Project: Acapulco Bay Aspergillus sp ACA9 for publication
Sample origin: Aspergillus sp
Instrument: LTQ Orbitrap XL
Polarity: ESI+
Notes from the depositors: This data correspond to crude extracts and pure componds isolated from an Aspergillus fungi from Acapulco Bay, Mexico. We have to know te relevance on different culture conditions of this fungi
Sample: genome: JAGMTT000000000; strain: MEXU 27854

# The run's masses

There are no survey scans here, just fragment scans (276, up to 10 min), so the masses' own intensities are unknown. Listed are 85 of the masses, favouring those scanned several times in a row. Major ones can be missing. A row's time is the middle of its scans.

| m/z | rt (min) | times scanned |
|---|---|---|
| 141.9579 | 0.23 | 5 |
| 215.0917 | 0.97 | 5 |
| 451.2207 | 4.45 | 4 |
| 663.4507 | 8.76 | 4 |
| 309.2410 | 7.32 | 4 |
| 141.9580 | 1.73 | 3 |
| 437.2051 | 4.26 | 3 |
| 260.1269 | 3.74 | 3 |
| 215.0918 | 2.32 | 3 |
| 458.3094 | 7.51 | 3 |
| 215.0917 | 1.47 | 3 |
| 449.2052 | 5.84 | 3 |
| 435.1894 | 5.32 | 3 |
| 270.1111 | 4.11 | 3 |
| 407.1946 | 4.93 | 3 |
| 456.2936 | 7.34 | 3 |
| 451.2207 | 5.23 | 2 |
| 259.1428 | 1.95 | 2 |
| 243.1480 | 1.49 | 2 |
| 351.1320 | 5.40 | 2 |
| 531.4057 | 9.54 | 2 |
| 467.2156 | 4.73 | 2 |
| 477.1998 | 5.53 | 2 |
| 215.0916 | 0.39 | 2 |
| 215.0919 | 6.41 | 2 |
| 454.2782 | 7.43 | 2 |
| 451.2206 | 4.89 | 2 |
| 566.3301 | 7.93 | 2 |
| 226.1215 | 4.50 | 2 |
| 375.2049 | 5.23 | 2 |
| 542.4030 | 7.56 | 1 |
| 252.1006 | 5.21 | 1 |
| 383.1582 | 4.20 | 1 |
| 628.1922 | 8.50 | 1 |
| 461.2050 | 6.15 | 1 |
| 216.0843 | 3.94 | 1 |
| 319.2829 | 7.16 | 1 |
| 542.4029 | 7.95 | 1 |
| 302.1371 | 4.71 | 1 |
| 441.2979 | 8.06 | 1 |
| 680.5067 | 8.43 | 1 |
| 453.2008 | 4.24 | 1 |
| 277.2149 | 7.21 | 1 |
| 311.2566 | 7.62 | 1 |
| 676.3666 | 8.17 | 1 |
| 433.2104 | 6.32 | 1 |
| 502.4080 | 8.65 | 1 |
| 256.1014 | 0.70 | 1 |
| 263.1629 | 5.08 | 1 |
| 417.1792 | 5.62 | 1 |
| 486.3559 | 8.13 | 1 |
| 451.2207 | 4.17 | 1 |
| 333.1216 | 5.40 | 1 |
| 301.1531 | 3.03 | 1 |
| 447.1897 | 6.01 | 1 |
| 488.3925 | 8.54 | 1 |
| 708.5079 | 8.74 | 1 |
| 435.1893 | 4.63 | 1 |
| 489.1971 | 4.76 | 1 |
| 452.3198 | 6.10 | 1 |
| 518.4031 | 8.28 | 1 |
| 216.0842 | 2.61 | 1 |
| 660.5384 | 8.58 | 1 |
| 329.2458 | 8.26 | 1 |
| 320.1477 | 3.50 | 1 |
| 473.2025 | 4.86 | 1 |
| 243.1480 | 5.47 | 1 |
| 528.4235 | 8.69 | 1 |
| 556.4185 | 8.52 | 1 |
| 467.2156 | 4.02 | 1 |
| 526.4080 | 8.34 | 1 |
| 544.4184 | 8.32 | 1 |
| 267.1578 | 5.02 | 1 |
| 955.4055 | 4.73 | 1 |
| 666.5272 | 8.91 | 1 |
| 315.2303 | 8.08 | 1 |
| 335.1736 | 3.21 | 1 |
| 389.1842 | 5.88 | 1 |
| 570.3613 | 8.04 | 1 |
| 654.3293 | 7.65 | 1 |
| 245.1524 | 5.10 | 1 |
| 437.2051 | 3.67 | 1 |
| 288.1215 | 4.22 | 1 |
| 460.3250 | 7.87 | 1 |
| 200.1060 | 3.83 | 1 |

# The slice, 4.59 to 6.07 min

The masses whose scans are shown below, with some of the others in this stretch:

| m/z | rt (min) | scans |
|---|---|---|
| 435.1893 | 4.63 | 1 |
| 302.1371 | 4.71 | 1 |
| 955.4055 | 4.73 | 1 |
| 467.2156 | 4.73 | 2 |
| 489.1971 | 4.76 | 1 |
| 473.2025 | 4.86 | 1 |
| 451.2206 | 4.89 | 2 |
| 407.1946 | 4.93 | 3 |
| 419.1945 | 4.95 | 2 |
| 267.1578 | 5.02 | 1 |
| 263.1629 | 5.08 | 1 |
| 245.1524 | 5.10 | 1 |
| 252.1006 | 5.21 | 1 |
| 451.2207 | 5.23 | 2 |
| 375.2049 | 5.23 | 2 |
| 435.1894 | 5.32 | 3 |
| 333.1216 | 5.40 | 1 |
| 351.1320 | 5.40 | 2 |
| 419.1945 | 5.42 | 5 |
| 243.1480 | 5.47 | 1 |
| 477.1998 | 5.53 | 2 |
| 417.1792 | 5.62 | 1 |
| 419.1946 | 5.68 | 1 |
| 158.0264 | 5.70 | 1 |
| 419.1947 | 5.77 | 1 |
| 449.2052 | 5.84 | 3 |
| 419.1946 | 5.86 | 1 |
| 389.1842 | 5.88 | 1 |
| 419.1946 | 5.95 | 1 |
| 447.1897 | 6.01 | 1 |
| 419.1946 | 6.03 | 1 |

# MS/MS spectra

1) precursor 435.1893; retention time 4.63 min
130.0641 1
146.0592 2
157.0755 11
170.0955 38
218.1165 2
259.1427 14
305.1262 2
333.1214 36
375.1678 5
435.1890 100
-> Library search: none. Formula candidates: C25H27N2O5+, score 0.75; C17H31N4O7S+, score 0.17. If right, neutral C25H26N2O5, [M+H]+. Assuming C25H27N2O5+: peaks explained: 375.1678 C23H23N2O3+, 333.1214 C20H17N2O3+, 305.1262 C19H17N2O2+, 259.1427 C15H19N2O2+, 218.1165 C13H16NO2+, 170.0955 C12H12N+, 157.0755 C10H9N2+, 146.0592 C9H8NO+. Precursor loses C2H4O2 to 375.1678.

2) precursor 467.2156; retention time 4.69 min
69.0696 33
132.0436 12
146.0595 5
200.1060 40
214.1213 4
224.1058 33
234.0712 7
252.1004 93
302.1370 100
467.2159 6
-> Likely formula C26H30N2O6 ([M+H]+, ion C26H31N2O6+).
Peaks: 467.2159 precursor | 302.1370 C17H20NO4+ | 252.1004 C16H14NO2+ | 224.1058 C15H14NO+ | 214.1213 C14H16NO+ | 200.1060 C13H14NO+ | 146.0595 C9H8NO+ | 132.0436 C8H6NO+ | 69.0696 C5H9+

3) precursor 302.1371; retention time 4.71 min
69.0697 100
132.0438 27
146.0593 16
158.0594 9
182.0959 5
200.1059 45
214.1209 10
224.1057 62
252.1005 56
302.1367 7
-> The ion is C17H20NO4+.
Peaks: 302.1367 precursor | 252.1005 C16H14NO2+ | 224.1057 C15H14NO+ (C2H6O3 lost) | 214.1209 C14H16NO+ (C3H4O3 lost) | 200.1059 C13H14NO+ | 182.0959 C13H12N+ | 158.0594 C10H8NO+ | 146.0593 C9H8NO+ | 132.0438 C8H6NO+ | 69.0697 C5H9+

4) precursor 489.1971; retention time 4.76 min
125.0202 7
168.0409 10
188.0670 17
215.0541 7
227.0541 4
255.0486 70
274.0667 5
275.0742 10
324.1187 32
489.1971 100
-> Elutes with scan 2, and the two masses fit one molecule, C26H30N2O6, as [M+H]+ there and [M+Na]+ here. So this ion is probably C26H30N2NaO6+.
Peaks: 489.1971 precursor | 324.1187 C17H19NNaO4+ | 275.0742 C12H14NNaO5+• | 274.0667 C12H13NNaO5+ | 255.0486 C12H10NNaO4+• | 227.0541 C10H11O6+ | 215.0541 C9H11O6+ | 188.0670 C9H11NNaO2+ | 168.0409 C9H7NNaO+ | 125.0202 C4H6NaO3+

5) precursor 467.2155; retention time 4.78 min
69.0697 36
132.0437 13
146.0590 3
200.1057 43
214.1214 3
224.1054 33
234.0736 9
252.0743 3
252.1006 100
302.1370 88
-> Likely formula C26H30N2O6 ([M+H]+, ion C26H31N2O6+).
Peaks: 302.1370 C17H20NO4+ | 252.1006 C16H14NO2+ | 224.1054 C15H14NO+ | 200.1057 C13H14NO+ | 132.0437 C8H6NO+ | 69.0697 C5H9+

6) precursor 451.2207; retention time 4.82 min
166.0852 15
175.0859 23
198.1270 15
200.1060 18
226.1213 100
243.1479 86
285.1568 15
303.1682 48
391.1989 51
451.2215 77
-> Likely formula C26H30N2O5 ([M+H]+, ion C26H31N2O5+).
Peaks: 451.2215 precursor | 391.1989 C24H27N2O3+ (C2H4O2 lost) | 303.1682 C17H23N2O3+ | 243.1479 C15H19N2O+ | 226.1213 C15H16NO+ | 200.1060 C13H14NO+ | 198.1270 C14H16N+ | 175.0859 C10H11N2O+ | 166.0852 C9H12NO2+

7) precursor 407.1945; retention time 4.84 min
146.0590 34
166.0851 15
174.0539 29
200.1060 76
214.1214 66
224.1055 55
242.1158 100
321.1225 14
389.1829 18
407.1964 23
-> Likely formula C24H26N2O4 ([M+H]+, ion C24H27N2O4+).
Peaks: 407.1964 precursor | 389.1829 C24H25N2O3+ (H2O lost) | 321.1225 C19H17N2O3+ (C5H10O lost) | 242.1158 C15H16NO2+ | 224.1055 C15H14NO+ | 214.1214 C14H16NO+ | 200.1060 C13H14NO+ | 174.0539 C10H8NO2+ | 166.0851 C9H12NO2+ | 146.0590 C9H8NO+

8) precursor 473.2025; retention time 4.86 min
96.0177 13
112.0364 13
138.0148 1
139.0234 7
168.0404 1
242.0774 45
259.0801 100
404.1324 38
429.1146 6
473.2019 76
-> Elutes with scan 6, and the two masses fit one molecule, C26H30N2O5, as [M+H]+ there and [M+Na]+ here. The ion is then C26H30N2NaO5+.
Peaks: 473.2019 precursor | 404.1324 C21H21N2NaO5+• | 259.0801 C12H14NNaO4+• | 242.0774 C12H13NNaO3+ | 112.0364 C3H7NNaO2+

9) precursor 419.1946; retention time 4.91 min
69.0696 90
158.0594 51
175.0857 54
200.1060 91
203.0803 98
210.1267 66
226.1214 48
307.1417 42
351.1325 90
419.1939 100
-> Likely formula C25H26N2O4 ([M+H]+, ion C25H27N2O4+).
Peaks: 419.1939 precursor | 351.1325 C20H19N2O4+ (C5H8 lost) | 307.1417 C19H19N2O2+ | 226.1214 C15H16NO+ | 210.1267 C15H16N+ | 203.0803 C11H11N2O2+ | 200.1060 C13H14NO+ | 175.0857 C10H11N2O+ | 158.0594 C10H8NO+ | 69.0696 C5H9+

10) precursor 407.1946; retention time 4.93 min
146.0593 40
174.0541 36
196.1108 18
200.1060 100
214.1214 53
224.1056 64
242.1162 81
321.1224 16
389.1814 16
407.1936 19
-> Likely formula C24H26N2O4 ([M+H]+, ion C24H27N2O4+).
Peaks: 407.1936 precursor | 321.1224 C19H17N2O3+ (C5H10O lost) | 242.1162 C15H16NO2+ | 224.1056 C15H14NO+ | 214.1214 C14H16NO+ | 200.1060 C13H14NO+ | 196.1108 C14H14N+ | 174.0541 C10H8NO2+ | 146.0593 C9H8NO+

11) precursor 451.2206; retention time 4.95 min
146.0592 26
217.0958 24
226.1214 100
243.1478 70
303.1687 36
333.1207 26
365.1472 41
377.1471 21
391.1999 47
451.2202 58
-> Likely formula C26H30N2O5 ([M+H]+, ion C26H31N2O5+).
Peaks: 451.2202 precursor | 391.1999 C24H27N2O3+ (C2H4O2 lost) | 377.1471 C22H21N2O4+ (C4H10O lost) | 365.1472 C21H21N2O4+ (C5H10O lost) | 303.1687 C17H23N2O3+ | 243.1478 C15H19N2O+ | 226.1214 C15H16NO+ | 217.0958 C12H13N2O2+ | 146.0592 C9H8NO+

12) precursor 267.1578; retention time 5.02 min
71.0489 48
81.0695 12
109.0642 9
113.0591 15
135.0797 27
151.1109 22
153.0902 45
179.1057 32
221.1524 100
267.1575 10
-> The ion is C15H23O4+.
Peaks: 267.1575 precursor | 221.1524 C14H21O2+ (CH2O2 lost) | 179.1057 C11H15O2+ (C4H8O2 lost) | 153.0902 C9H13O2+ | 151.1109 C10H15O+ | 135.0797 C9H11O+ | 113.0591 C6H9O2+ | 109.0642 C7H9O+ | 81.0695 C6H9+ | 71.0489 C4H7O+

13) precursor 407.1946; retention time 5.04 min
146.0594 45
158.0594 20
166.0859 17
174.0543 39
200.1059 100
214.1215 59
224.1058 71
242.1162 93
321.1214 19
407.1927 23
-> Likely formula C24H26N2O4 ([M+H]+, ion C24H27N2O4+).
Peaks: 407.1927 precursor | 321.1214 C19H17N2O3+ (C5H10O lost) | 242.1162 C15H16NO2+ | 224.1058 C15H14NO+ | 214.1215 C14H16NO+ | 200.1059 C13H14NO+ | 174.0543 C10H8NO2+ | 166.0859 C9H12NO2+ | 158.0594 C10H8NO+ | 146.0594 C9H8NO+

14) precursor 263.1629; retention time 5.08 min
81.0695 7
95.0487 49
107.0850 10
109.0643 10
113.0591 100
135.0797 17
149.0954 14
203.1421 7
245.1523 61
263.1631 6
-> The ion is C16H23O3+.
Peaks: 263.1631 precursor | 245.1523 C16H21O2+ (H2O lost) | 203.1421 C14H19O+ (C2H4O2 lost) | 149.0954 C10H13O+ | 135.0797 C9H11O+ | 113.0591 C6H9O2+ | 109.0643 C7H9O+ | 107.0850 C8H11+ | 95.0487 C6H7O+ | 81.0695 C6H9+

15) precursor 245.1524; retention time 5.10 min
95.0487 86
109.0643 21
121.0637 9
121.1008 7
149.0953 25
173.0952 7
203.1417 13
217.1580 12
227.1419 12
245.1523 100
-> The ion is C16H21O2+.
Peaks: 245.1523 precursor | 227.1419 C16H19O+ (H2O lost) | 217.1580 C15H21O+ (CO lost) | 203.1417 C14H19O+ (C2H2O lost) | 173.0952 C12H13O+ (C4H8O lost) | 149.0953 C10H13O+ (C6H8O lost) | 121.1008 C9H13+ | 121.0637 C8H9O+ | 109.0643 C7H9O+ | 95.0487 C6H7O+

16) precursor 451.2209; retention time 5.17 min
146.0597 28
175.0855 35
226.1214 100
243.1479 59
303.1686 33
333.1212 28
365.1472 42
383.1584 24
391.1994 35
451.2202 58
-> Likely formula C26H30N2O5 ([M+H]+, ion C26H31N2O5+). Likely class: Carboxylic acids and derivatives.
Peaks: 451.2202 precursor | 391.1994 C24H27N2O3+ (C2H4O2 lost) | 383.1584 C21H23N2O5+ (C5H8 lost) | 365.1472 C21H21N2O4+ (C5H10O lost) | 333.1212 C20H17N2O3+ | 303.1686 C17H23N2O3+ | 243.1479 C15H19N2O+ | 226.1214 C15H16NO+ | 175.0855 C10H11N2O+ | 146.0597 C9H8NO+

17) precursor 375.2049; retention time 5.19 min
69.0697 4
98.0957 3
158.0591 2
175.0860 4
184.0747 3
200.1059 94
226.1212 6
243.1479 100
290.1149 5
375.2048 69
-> Likely formula C24H26N2O2 ([M+H]+, ion C24H27N2O2+).
Peaks: 375.2048 precursor | 243.1479 C15H19N2O+ | 226.1212 C15H16NO+ | 200.1059 C13H14NO+

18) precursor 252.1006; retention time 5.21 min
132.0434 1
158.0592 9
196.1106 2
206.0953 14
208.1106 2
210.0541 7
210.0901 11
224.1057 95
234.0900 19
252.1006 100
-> The ion is C16H14NO2+.
Peaks: 252.1006 precursor | 234.0900 C16H12NO+ (H2O lost) | 224.1057 C15H14NO+ (CO lost) | 210.0901 C14H12NO+ (C2H2O lost) | 210.0541 C13H8NO2+ (C3H6 lost) | 206.0953 C15H12N+ (CH2O2 lost) | 158.0592 C10H8NO+ (C6H6O lost)

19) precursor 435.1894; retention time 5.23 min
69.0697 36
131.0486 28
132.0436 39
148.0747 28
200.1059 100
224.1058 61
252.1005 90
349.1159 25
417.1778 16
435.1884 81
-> The ion is C25H27N2O5+.
Peaks: 435.1884 precursor | 417.1778 C25H25N2O4+ (H2O lost) | 349.1159 C20H17N2O4+ (C5H10O lost) | 252.1005 C16H14NO2+ | 224.1058 C15H14NO+ | 200.1059 C13H14NO+ | 148.0747 C9H10NO+ | 132.0436 C8H6NO+ | 131.0486 C9H7O+ | 69.0697 C5H9+

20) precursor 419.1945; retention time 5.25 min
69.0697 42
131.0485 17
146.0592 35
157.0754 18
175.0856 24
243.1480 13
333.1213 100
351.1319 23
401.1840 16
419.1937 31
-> Likely formula C25H26N2O4 ([M+H]+, ion C25H27N2O4+). Likely class: Carboxylic acids and derivatives.
Structure candidates for C25H26N2O4 [M+H]+, most likely first: 9-deoxy-PF1233 B, C=CC(C)(C)C12Nc3ccccc3C1(O)CC1C(=O)OC(Cc3ccccc3)C(=O)N12: 17% | something else: 83%
Peaks: 419.1937 precursor | 401.1840 C25H25N2O3+ (H2O lost) | 351.1319 C20H19N2O4+ (C5H8 lost) | 333.1213 C20H17N2O3+ (C5H10O lost) | 243.1480 C15H19N2O+ | 175.0856 C10H11N2O+ | 157.0754 C10H9N2+ | 146.0592 C9H8NO+ | 131.0485 C9H7O+ | 69.0697 C5H9+

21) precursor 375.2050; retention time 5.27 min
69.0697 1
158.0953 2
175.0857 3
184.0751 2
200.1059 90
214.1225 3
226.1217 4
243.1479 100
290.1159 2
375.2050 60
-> Likely formula C24H26N2O2 ([M+H]+, ion C24H27N2O2+).
Peaks: 375.2050 precursor | 243.1479 C15H19N2O+ | 200.1059 C13H14NO+

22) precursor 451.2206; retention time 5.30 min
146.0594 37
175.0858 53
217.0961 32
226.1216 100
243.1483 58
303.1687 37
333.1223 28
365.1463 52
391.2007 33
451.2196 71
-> Likely formula C26H30N2O5 ([M+H]+, ion C26H31N2O5+).
Peaks: 451.2196 precursor | 391.2007 C24H27N2O3+ (C2H4O2 lost) | 333.1223 C20H17N2O3+ | 303.1687 C17H23N2O3+ | 243.1483 C15H19N2O+ | 226.1216 C15H16NO+ | 217.0961 C12H13N2O2+ | 175.0858 C10H11N2O+ | 146.0594 C9H8NO+

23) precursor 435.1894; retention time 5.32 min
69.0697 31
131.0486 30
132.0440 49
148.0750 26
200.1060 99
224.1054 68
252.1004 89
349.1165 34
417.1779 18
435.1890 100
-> The ion is C25H27N2O5+.
Peaks: 435.1890 precursor | 417.1779 C25H25N2O4+ (H2O lost) | 349.1165 C20H17N2O4+ (C5H10O lost) | 252.1004 C16H14NO2+ | 224.1054 C15H14NO+ | 200.1060 C13H14NO+ | 148.0750 C9H10NO+ | 132.0440 C8H6NO+ | 131.0486 C9H7O+ | 69.0697 C5H9+

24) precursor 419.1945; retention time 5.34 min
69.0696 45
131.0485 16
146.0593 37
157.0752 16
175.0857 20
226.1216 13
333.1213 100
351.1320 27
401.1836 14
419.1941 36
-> Likely formula C25H26N2O4 ([M+H]+, ion C25H27N2O4+).
Structure candidates for C25H26N2O4 [M+H]+, most likely first: 9-deoxy-PF1233 B, C=CC(C)(C)C12Nc3ccccc3C1(O)CC1C(=O)OC(Cc3ccccc3)C(=O)N12: 17% | something else: 83%
Peaks: 419.1941 precursor | 401.1836 C25H25N2O3+ (H2O lost) | 351.1320 C20H19N2O4+ (C5H8 lost) | 333.1213 C20H17N2O3+ (C5H10O lost) | 226.1216 C15H16NO+ | 175.0857 C10H11N2O+ | 157.0752 C10H9N2+ | 146.0593 C9H8NO+ | 131.0485 C9H7O+ | 69.0696 C5H9+

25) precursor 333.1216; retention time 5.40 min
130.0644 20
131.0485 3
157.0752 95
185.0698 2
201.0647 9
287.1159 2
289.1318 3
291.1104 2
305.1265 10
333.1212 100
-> Likely formula C20H16N2O3 ([M+H]+, ion C20H17N2O3+).
Peaks: 333.1212 precursor | 305.1265 C19H17N2O2+ (CO lost) | 201.0647 C11H9N2O2+ | 157.0752 C10H9N2+ | 130.0644 C9H8N+

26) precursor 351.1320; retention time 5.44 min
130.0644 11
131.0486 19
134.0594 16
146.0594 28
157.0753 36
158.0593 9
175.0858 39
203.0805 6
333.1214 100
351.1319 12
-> Likely formula C20H18N2O4 ([M+H]+, ion C20H19N2O4+).
Structure candidates for C20H18N2O4 [M+H]+, most likely first: O=C1OC(Cc2ccccc2)C(=O)N2C1CC1(O)c3ccccc3NC21 (in silico): 8% | O=C1OC(Cc2ccccc2)C(=O)NC1CC12OC1Nc1ccccc12 (in silico): 4% | something else: 88%
Peaks: 351.1319 precursor | 333.1214 C20H17N2O3+ (H2O lost) | 203.0805 C11H11N2O2+ | 175.0858 C10H11N2O+ | 158.0593 C10H8NO+ | 157.0753 C10H9N2+ | 146.0594 C9H8NO+ | 134.0594 C8H8NO+ | 131.0486 C9H7O+ | 130.0644 C9H8N+

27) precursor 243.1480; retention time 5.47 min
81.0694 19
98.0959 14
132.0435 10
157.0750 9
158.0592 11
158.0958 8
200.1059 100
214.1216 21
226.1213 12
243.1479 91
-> Likely formula C15H18N2O ([M+H]+, ion C15H19N2O+).
Peaks: 243.1479 precursor | 226.1213 C15H16NO+ (NH3 lost) | 214.1216 C14H16NO+ (CH3N lost) | 200.1059 C13H14NO+ (C2H5N lost) | 158.0958 C11H12N+ (C4H7NO lost) | 158.0592 C10H8NO+ (C5H11N lost) | 157.0750 C10H9N2+ (C5H10O lost) | 132.0435 C8H6NO+ | 98.0959 C6H12N+ | 81.0694 C6H9+

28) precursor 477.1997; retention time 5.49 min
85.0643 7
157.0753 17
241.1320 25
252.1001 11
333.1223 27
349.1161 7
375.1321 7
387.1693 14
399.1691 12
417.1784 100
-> Likely formula C27H28N2O6 ([M+H]+, ion C27H29N2O6+).
Peaks: 417.1784 C25H25N2O4+ (C2H4O2 lost) | 399.1691 C25H23N2O3+ (C2H6O3 lost) | 387.1693 C24H23N2O3+ (C3H6O3 lost) | 375.1321 C22H19N2O4+ | 349.1161 C20H17N2O4+ | 333.1223 C20H17N2O3+ | 252.1001 C16H14NO2+ | 241.1320 C15H17N2O+ | 157.0753 C10H9N2+ | 85.0643 C5H9O+

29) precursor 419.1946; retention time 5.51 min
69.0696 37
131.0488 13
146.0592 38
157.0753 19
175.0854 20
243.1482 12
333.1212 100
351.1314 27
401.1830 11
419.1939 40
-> Likely formula C25H26N2O4 ([M+H]+, ion C25H27N2O4+).
Structure candidates for C25H26N2O4 [M+H]+, most likely first: 9-deoxy-PF1233 B, C=CC(C)(C)C12Nc3ccccc3C1(O)CC1C(=O)OC(Cc3ccccc3)C(=O)N12: 17% | something else: 83%
Peaks: 419.1939 precursor | 401.1830 C25H25N2O3+ (H2O lost) | 351.1314 C20H19N2O4+ (C5H8 lost) | 333.1212 C20H17N2O3+ (C5H10O lost) | 243.1482 C15H19N2O+ | 175.0854 C10H11N2O+ | 157.0753 C10H9N2+ | 146.0592 C9H8NO+ | 131.0488 C9H7O+ | 69.0696 C5H9+

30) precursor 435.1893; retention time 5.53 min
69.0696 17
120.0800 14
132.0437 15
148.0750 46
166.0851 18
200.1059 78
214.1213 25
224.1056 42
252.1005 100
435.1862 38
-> The ion is C25H27N2O5+.
Peaks: 435.1862 precursor | 252.1005 C16H14NO2+ | 224.1056 C15H14NO+ | 214.1213 C14H16NO+ | 200.1059 C13H14NO+ | 166.0851 C9H12NO2+ | 148.0750 C9H10NO+ | 132.0437 C8H6NO+ | 120.0800 C8H10N+ | 69.0696 C5H9+

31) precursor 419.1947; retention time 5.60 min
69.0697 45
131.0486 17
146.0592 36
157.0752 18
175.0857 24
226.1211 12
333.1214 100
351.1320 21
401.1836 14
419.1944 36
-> Likely formula C25H26N2O4 ([M+H]+, ion C25H27N2O4+).
Structure candidates for C25H26N2O4 [M+H]+, most likely first: 9-deoxy-PF1233 B, C=CC(C)(C)C12Nc3ccccc3C1(O)CC1C(=O)OC(Cc3ccccc3)C(=O)N12: 17% | something else: 83%
Peaks: 419.1944 precursor | 401.1836 C25H25N2O3+ (H2O lost) | 351.1320 C20H19N2O4+ (C5H8 lost) | 333.1214 C20H17N2O3+ (C5H10O lost) | 226.1211 C15H16NO+ | 175.0857 C10H11N2O+ | 157.0752 C10H9N2+ | 146.0592 C9H8NO+ | 131.0486 C9H7O+ | 69.0697 C5H9+

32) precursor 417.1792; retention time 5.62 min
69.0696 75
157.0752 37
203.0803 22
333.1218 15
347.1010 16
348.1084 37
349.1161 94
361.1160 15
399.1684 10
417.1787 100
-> The ion is C25H25N2O4+.
Peaks: 417.1787 precursor | 399.1684 C25H23N2O3+ (H2O lost) | 361.1160 C21H17N2O4+ (C4H8 lost) | 349.1161 C20H17N2O4+ (C5H8 lost) | 348.1084 C20H16N2O4+• | 347.1010 C20H15N2O4+ (C5H10 lost) | 333.1218 C20H17N2O3+ (C5H8O lost) | 203.0803 C11H11N2O2+ | 157.0752 C10H9N2+ | 69.0696 C5H9+

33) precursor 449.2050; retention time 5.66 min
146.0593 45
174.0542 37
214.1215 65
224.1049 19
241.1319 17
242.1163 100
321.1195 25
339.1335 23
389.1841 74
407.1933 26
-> The ion is C26H29N2O5+.
Peaks: 389.1841 C24H25N2O3+ (C2H4O2 lost) | 242.1163 C15H16NO2+ | 241.1319 C15H17N2O+ | 224.1049 C15H14NO+ | 214.1215 C14H16NO+ | 174.0542 C10H8NO2+ | 146.0593 C9H8NO+

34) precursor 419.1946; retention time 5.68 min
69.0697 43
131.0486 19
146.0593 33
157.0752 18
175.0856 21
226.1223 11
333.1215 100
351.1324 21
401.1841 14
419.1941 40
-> Likely formula C25H26N2O4 ([M+H]+, ion C25H27N2O4+). Likely class: Carboxylic acids and derivatives.
Structure candidates for C25H26N2O4 [M+H]+, most likely first: 9-deoxy-PF1233 B, C=CC(C)(C)C12Nc3ccccc3C1(O)CC1C(=O)OC(Cc3ccccc3)C(=O)N12: 17% | something else: 83%
Peaks: 419.1941 precursor | 401.1841 C25H25N2O3+ (H2O lost) | 351.1324 C20H19N2O4+ (C5H8 lost) | 333.1215 C20H17N2O3+ (C5H10O lost) | 226.1223 C15H16NO+ | 175.0856 C10H11N2O+ | 157.0752 C10H9N2+ | 146.0593 C9H8NO+ | 131.0486 C9H7O+ | 69.0697 C5H9+

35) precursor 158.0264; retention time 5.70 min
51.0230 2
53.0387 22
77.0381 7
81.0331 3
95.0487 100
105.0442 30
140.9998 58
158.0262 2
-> C6H7NO2S, seen as [M+H]+. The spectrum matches Benzenesulfonamide, N=S(=O)(O)c1ccccc1 (MSI level 2).
Peaks: 158.0262 precursor | 140.9998 C6H5O2S+ (NH3 lost) | 95.0487 C6H7O+ (HNOS lost) | 81.0331 C5H5O+ (CH3NOS lost) | 77.0381 C6H5+ phenyl | 53.0387 C4H5+

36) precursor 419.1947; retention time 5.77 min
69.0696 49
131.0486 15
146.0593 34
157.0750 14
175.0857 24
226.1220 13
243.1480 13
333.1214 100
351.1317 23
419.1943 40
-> Likely formula C25H26N2O4 ([M+H]+, ion C25H27N2O4+).
Structure candidates for C25H26N2O4 [M+H]+, most likely first: 9-deoxy-PF1233 B, C=CC(C)(C)C12Nc3ccccc3C1(O)CC1C(=O)OC(Cc3ccccc3)C(=O)N12: 17% | something else: 83%
Peaks: 419.1943 precursor | 351.1317 C20H19N2O4+ (C5H8 lost) | 333.1214 C20H17N2O3+ (C5H10O lost) | 243.1480 C15H19N2O+ | 226.1220 C15H16NO+ | 175.0857 C10H11N2O+ | 157.0750 C10H9N2+ | 146.0593 C9H8NO+ | 131.0486 C9H7O+ | 69.0696 C5H9+

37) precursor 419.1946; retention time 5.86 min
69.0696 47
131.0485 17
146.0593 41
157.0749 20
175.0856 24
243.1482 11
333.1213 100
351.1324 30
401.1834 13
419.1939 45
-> Likely formula C25H26N2O4 ([M+H]+, ion C25H27N2O4+).
Structure candidates for C25H26N2O4 [M+H]+, most likely first: 9-deoxy-PF1233 B, C=CC(C)(C)C12Nc3ccccc3C1(O)CC1C(=O)OC(Cc3ccccc3)C(=O)N12: 17% | something else: 83%
Peaks: 419.1939 precursor | 401.1834 C25H25N2O3+ (H2O lost) | 351.1324 C20H19N2O4+ (C5H8 lost) | 333.1213 C20H17N2O3+ (C5H10O lost) | 243.1482 C15H19N2O+ | 175.0856 C10H11N2O+ | 157.0749 C10H9N2+ | 146.0593 C9H8NO+ | 131.0485 C9H7O+ | 69.0696 C5H9+

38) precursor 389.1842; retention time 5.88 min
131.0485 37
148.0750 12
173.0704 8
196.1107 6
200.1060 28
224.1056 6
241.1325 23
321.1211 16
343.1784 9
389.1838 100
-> The ion is C24H25N2O3+.
Peaks: 389.1838 precursor | 343.1784 C23H23N2O+ (CH2O2 lost) | 321.1211 C19H17N2O3+ (C5H8 lost) | 241.1325 C15H17N2O+ | 224.1056 C15H14NO+ | 200.1060 C13H14NO+ | 196.1107 C14H14N+ | 173.0704 C10H9N2O+ | 148.0750 C9H10NO+ | 131.0485 C9H7O+

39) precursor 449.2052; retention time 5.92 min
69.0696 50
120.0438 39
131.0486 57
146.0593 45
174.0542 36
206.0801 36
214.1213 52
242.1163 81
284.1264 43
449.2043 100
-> The ion is C26H29N2O5+.
Peaks: 449.2043 precursor | 284.1264 C17H18NO3+ | 242.1163 C15H16NO2+ | 214.1213 C14H16NO+ | 206.0801 C11H12NO3+ | 174.0542 C10H8NO2+ | 146.0593 C9H8NO+ | 131.0486 C9H7O+ | 120.0438 C7H6NO+ | 69.0696 C5H9+

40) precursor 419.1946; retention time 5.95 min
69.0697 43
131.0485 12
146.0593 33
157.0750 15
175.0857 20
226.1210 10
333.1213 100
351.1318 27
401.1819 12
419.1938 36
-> Likely formula C25H26N2O4 ([M+H]+, ion C25H27N2O4+). Likely class: Carboxylic acids and derivatives.
Structure candidates for C25H26N2O4 [M+H]+, most likely first: 9-deoxy-PF1233 B, C=CC(C)(C)C12Nc3ccccc3C1(O)CC1C(=O)OC(Cc3ccccc3)C(=O)N12: 17% | something else: 83%
Peaks: 419.1938 precursor | 351.1318 C20H19N2O4+ (C5H8 lost) | 333.1213 C20H17N2O3+ (C5H10O lost) | 226.1210 C15H16NO+ | 175.0857 C10H11N2O+ | 157.0750 C10H9N2+ | 146.0593 C9H8NO+ | 131.0485 C9H7O+ | 69.0697 C5H9+

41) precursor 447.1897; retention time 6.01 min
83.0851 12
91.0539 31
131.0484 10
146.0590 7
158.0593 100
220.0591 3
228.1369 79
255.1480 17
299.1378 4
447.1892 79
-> Likely formula C26H26N2O5 ([M+H]+, ion C26H27N2O5+).
Peaks: 447.1892 precursor | 299.1378 C17H19N2O3+ | 255.1480 C16H19N2O+ | 228.1369 C15H18NO+ | 158.0593 C10H8NO+ | 146.0590 C9H8NO+ | 131.0484 C9H7O+ | 91.0539 C7H7+ | 83.0851 C6H11+

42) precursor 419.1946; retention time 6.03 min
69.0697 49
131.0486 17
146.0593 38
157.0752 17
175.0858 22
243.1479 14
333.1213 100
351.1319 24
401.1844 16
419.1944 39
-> Likely formula C25H26N2O4 ([M+H]+, ion C25H27N2O4+).
Structure candidates for C25H26N2O4 [M+H]+, most likely first: 9-deoxy-PF1233 B, C=CC(C)(C)C12Nc3ccccc3C1(O)CC1C(=O)OC(Cc3ccccc3)C(=O)N12: 17% | something else: 83%
Peaks: 419.1944 precursor | 401.1844 C25H25N2O3+ (H2O lost) | 351.1319 C20H19N2O4+ (C5H8 lost) | 333.1213 C20H17N2O3+ (C5H10O lost) | 243.1479 C15H19N2O+ | 175.0858 C10H11N2O+ | 157.0752 C10H9N2+ | 146.0593 C9H8NO+ | 131.0486 C9H7O+ | 69.0697 C5H9+

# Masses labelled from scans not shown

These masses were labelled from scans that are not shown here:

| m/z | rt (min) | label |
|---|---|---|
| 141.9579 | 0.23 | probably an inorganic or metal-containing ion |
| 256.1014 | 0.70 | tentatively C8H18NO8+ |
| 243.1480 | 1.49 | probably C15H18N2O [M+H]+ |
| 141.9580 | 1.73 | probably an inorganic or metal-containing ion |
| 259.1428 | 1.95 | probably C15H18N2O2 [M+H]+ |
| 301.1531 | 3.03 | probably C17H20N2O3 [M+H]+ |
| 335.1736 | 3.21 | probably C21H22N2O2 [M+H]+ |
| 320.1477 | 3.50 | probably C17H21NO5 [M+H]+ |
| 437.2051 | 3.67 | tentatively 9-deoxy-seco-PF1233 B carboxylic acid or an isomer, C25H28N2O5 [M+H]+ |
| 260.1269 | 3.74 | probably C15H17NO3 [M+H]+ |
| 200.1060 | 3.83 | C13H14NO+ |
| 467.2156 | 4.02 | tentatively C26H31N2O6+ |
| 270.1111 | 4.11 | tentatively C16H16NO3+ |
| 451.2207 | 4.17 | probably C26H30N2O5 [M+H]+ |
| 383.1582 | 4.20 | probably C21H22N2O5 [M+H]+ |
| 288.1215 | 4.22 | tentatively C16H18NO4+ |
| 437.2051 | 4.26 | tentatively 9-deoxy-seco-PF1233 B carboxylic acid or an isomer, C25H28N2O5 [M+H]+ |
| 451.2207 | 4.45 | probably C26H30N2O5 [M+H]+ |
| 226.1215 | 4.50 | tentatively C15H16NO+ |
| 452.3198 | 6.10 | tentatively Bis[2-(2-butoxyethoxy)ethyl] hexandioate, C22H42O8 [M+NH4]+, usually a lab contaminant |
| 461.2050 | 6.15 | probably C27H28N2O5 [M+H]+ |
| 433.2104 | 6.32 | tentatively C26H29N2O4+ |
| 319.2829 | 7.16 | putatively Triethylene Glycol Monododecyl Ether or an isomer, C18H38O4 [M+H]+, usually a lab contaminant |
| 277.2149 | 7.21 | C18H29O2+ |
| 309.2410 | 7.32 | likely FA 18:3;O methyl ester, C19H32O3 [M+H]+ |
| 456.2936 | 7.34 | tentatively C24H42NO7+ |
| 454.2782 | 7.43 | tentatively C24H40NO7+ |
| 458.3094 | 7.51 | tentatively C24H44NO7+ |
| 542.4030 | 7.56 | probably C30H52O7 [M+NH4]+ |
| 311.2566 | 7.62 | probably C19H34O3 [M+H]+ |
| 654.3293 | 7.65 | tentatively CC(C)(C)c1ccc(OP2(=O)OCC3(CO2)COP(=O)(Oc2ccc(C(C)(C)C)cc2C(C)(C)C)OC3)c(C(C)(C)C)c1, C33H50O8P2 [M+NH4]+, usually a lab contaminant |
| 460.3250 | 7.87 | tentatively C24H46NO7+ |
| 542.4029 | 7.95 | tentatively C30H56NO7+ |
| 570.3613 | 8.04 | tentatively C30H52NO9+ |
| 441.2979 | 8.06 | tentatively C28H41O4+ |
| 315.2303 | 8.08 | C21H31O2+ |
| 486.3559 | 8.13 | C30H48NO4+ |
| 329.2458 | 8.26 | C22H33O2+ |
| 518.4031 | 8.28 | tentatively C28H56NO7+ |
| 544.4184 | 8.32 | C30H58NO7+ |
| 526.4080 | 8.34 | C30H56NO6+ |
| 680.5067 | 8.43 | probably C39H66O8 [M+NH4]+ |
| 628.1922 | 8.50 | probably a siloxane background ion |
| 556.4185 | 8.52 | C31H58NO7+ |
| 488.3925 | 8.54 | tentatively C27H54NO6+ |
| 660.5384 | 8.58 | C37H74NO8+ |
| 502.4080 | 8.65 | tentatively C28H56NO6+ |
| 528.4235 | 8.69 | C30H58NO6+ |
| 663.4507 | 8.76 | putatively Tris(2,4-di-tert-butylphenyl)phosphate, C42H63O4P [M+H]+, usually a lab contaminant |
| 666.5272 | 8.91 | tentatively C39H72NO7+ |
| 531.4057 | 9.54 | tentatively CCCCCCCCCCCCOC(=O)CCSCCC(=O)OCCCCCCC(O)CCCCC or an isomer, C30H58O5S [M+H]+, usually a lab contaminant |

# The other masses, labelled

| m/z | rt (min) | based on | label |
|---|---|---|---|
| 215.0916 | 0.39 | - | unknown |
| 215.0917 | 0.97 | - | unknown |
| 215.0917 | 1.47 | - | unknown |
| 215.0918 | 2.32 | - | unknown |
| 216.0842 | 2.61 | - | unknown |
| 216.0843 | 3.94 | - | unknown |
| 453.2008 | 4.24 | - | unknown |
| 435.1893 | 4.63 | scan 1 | unknown |
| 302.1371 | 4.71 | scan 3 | C17H20NO4+ |
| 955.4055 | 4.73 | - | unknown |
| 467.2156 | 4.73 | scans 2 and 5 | probably C26H30N2O6 [M+H]+ |
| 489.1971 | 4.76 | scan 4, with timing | probably [M+Na]+ of the molecule that gives 467.2156 (C26H30N2O6) |
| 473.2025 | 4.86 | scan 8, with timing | probably [M+Na]+ of the molecule that gives 451.2206 (C26H30N2O5) |
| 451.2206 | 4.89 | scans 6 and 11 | probably C26H30N2O5 [M+H]+ |
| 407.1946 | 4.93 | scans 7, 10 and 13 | probably C24H26N2O4 [M+H]+ |
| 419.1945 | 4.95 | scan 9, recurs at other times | probably C25H26N2O4 [M+H]+ (perhaps background, or a peak's tail) |
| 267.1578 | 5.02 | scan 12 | C15H23O4+ |
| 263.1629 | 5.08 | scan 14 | C16H23O3+ |
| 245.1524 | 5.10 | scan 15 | C16H21O2+ |
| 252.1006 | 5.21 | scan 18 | C16H14NO2+ |
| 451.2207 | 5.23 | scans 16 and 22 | probably C26H30N2O5 [M+H]+ |
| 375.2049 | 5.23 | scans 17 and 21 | probably C24H26N2O2 [M+H]+ |
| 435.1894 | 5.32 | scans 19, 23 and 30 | C25H27N2O5+ |
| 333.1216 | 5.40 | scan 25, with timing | probably [M+H-H2O]+ of the molecule that gives 351.1320 (C20H18N2O4) |
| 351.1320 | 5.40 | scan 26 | probably C20H18N2O4 [M+H]+ |
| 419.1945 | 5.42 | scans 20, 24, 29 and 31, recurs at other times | probably C25H26N2O4 [M+H]+ (perhaps background, or a peak's tail) |
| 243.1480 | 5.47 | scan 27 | probably C15H18N2O [M+H]+ |
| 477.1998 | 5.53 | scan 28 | probably C27H28N2O6 [M+H]+ |
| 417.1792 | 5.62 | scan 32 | C25H25N2O4+ |
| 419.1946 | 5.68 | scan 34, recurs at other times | probably C25H26N2O4 [M+H]+ (perhaps background, or a peak's tail) |
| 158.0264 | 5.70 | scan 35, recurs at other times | putatively Benzenesulfonamide, C6H7NO2S [M+H]+ (perhaps background, or a peak's tail) |
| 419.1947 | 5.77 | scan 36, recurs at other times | probably C25H26N2O4 [M+H]+ (perhaps background, or a peak's tail) |
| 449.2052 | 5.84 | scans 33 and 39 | C26H29N2O5+ |
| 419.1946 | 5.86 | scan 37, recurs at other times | probably C25H26N2O4 [M+H]+ (perhaps background, or a peak's tail) |
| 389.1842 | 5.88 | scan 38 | C24H25N2O3+ |
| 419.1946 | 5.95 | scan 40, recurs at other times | probably C25H26N2O4 [M+H]+ (perhaps background, or a peak's tail) |
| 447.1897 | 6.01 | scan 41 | probably C26H26N2O5 [M+H]+ |
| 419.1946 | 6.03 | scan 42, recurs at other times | probably C25H26N2O4 [M+H]+ (perhaps background, or a peak's tail) |
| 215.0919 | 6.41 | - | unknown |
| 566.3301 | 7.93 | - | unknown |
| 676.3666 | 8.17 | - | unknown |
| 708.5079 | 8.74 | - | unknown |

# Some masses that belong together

- At 4.73 min, 2 masses probably come from one molecule, C26H30N2O6: 467.2156 [M+H]+ and 489.1971 [M+Na]+.
- At 4.89 min, 2 masses probably come from one molecule, C26H30N2O5: 451.2206 [M+H]+ and 473.2025 [M+Na]+.
- At 5.40 min, 2 masses probably come from one molecule, C20H18N2O4: 351.1320 [M+H]+ and 333.1216 [M+H-H2O]+.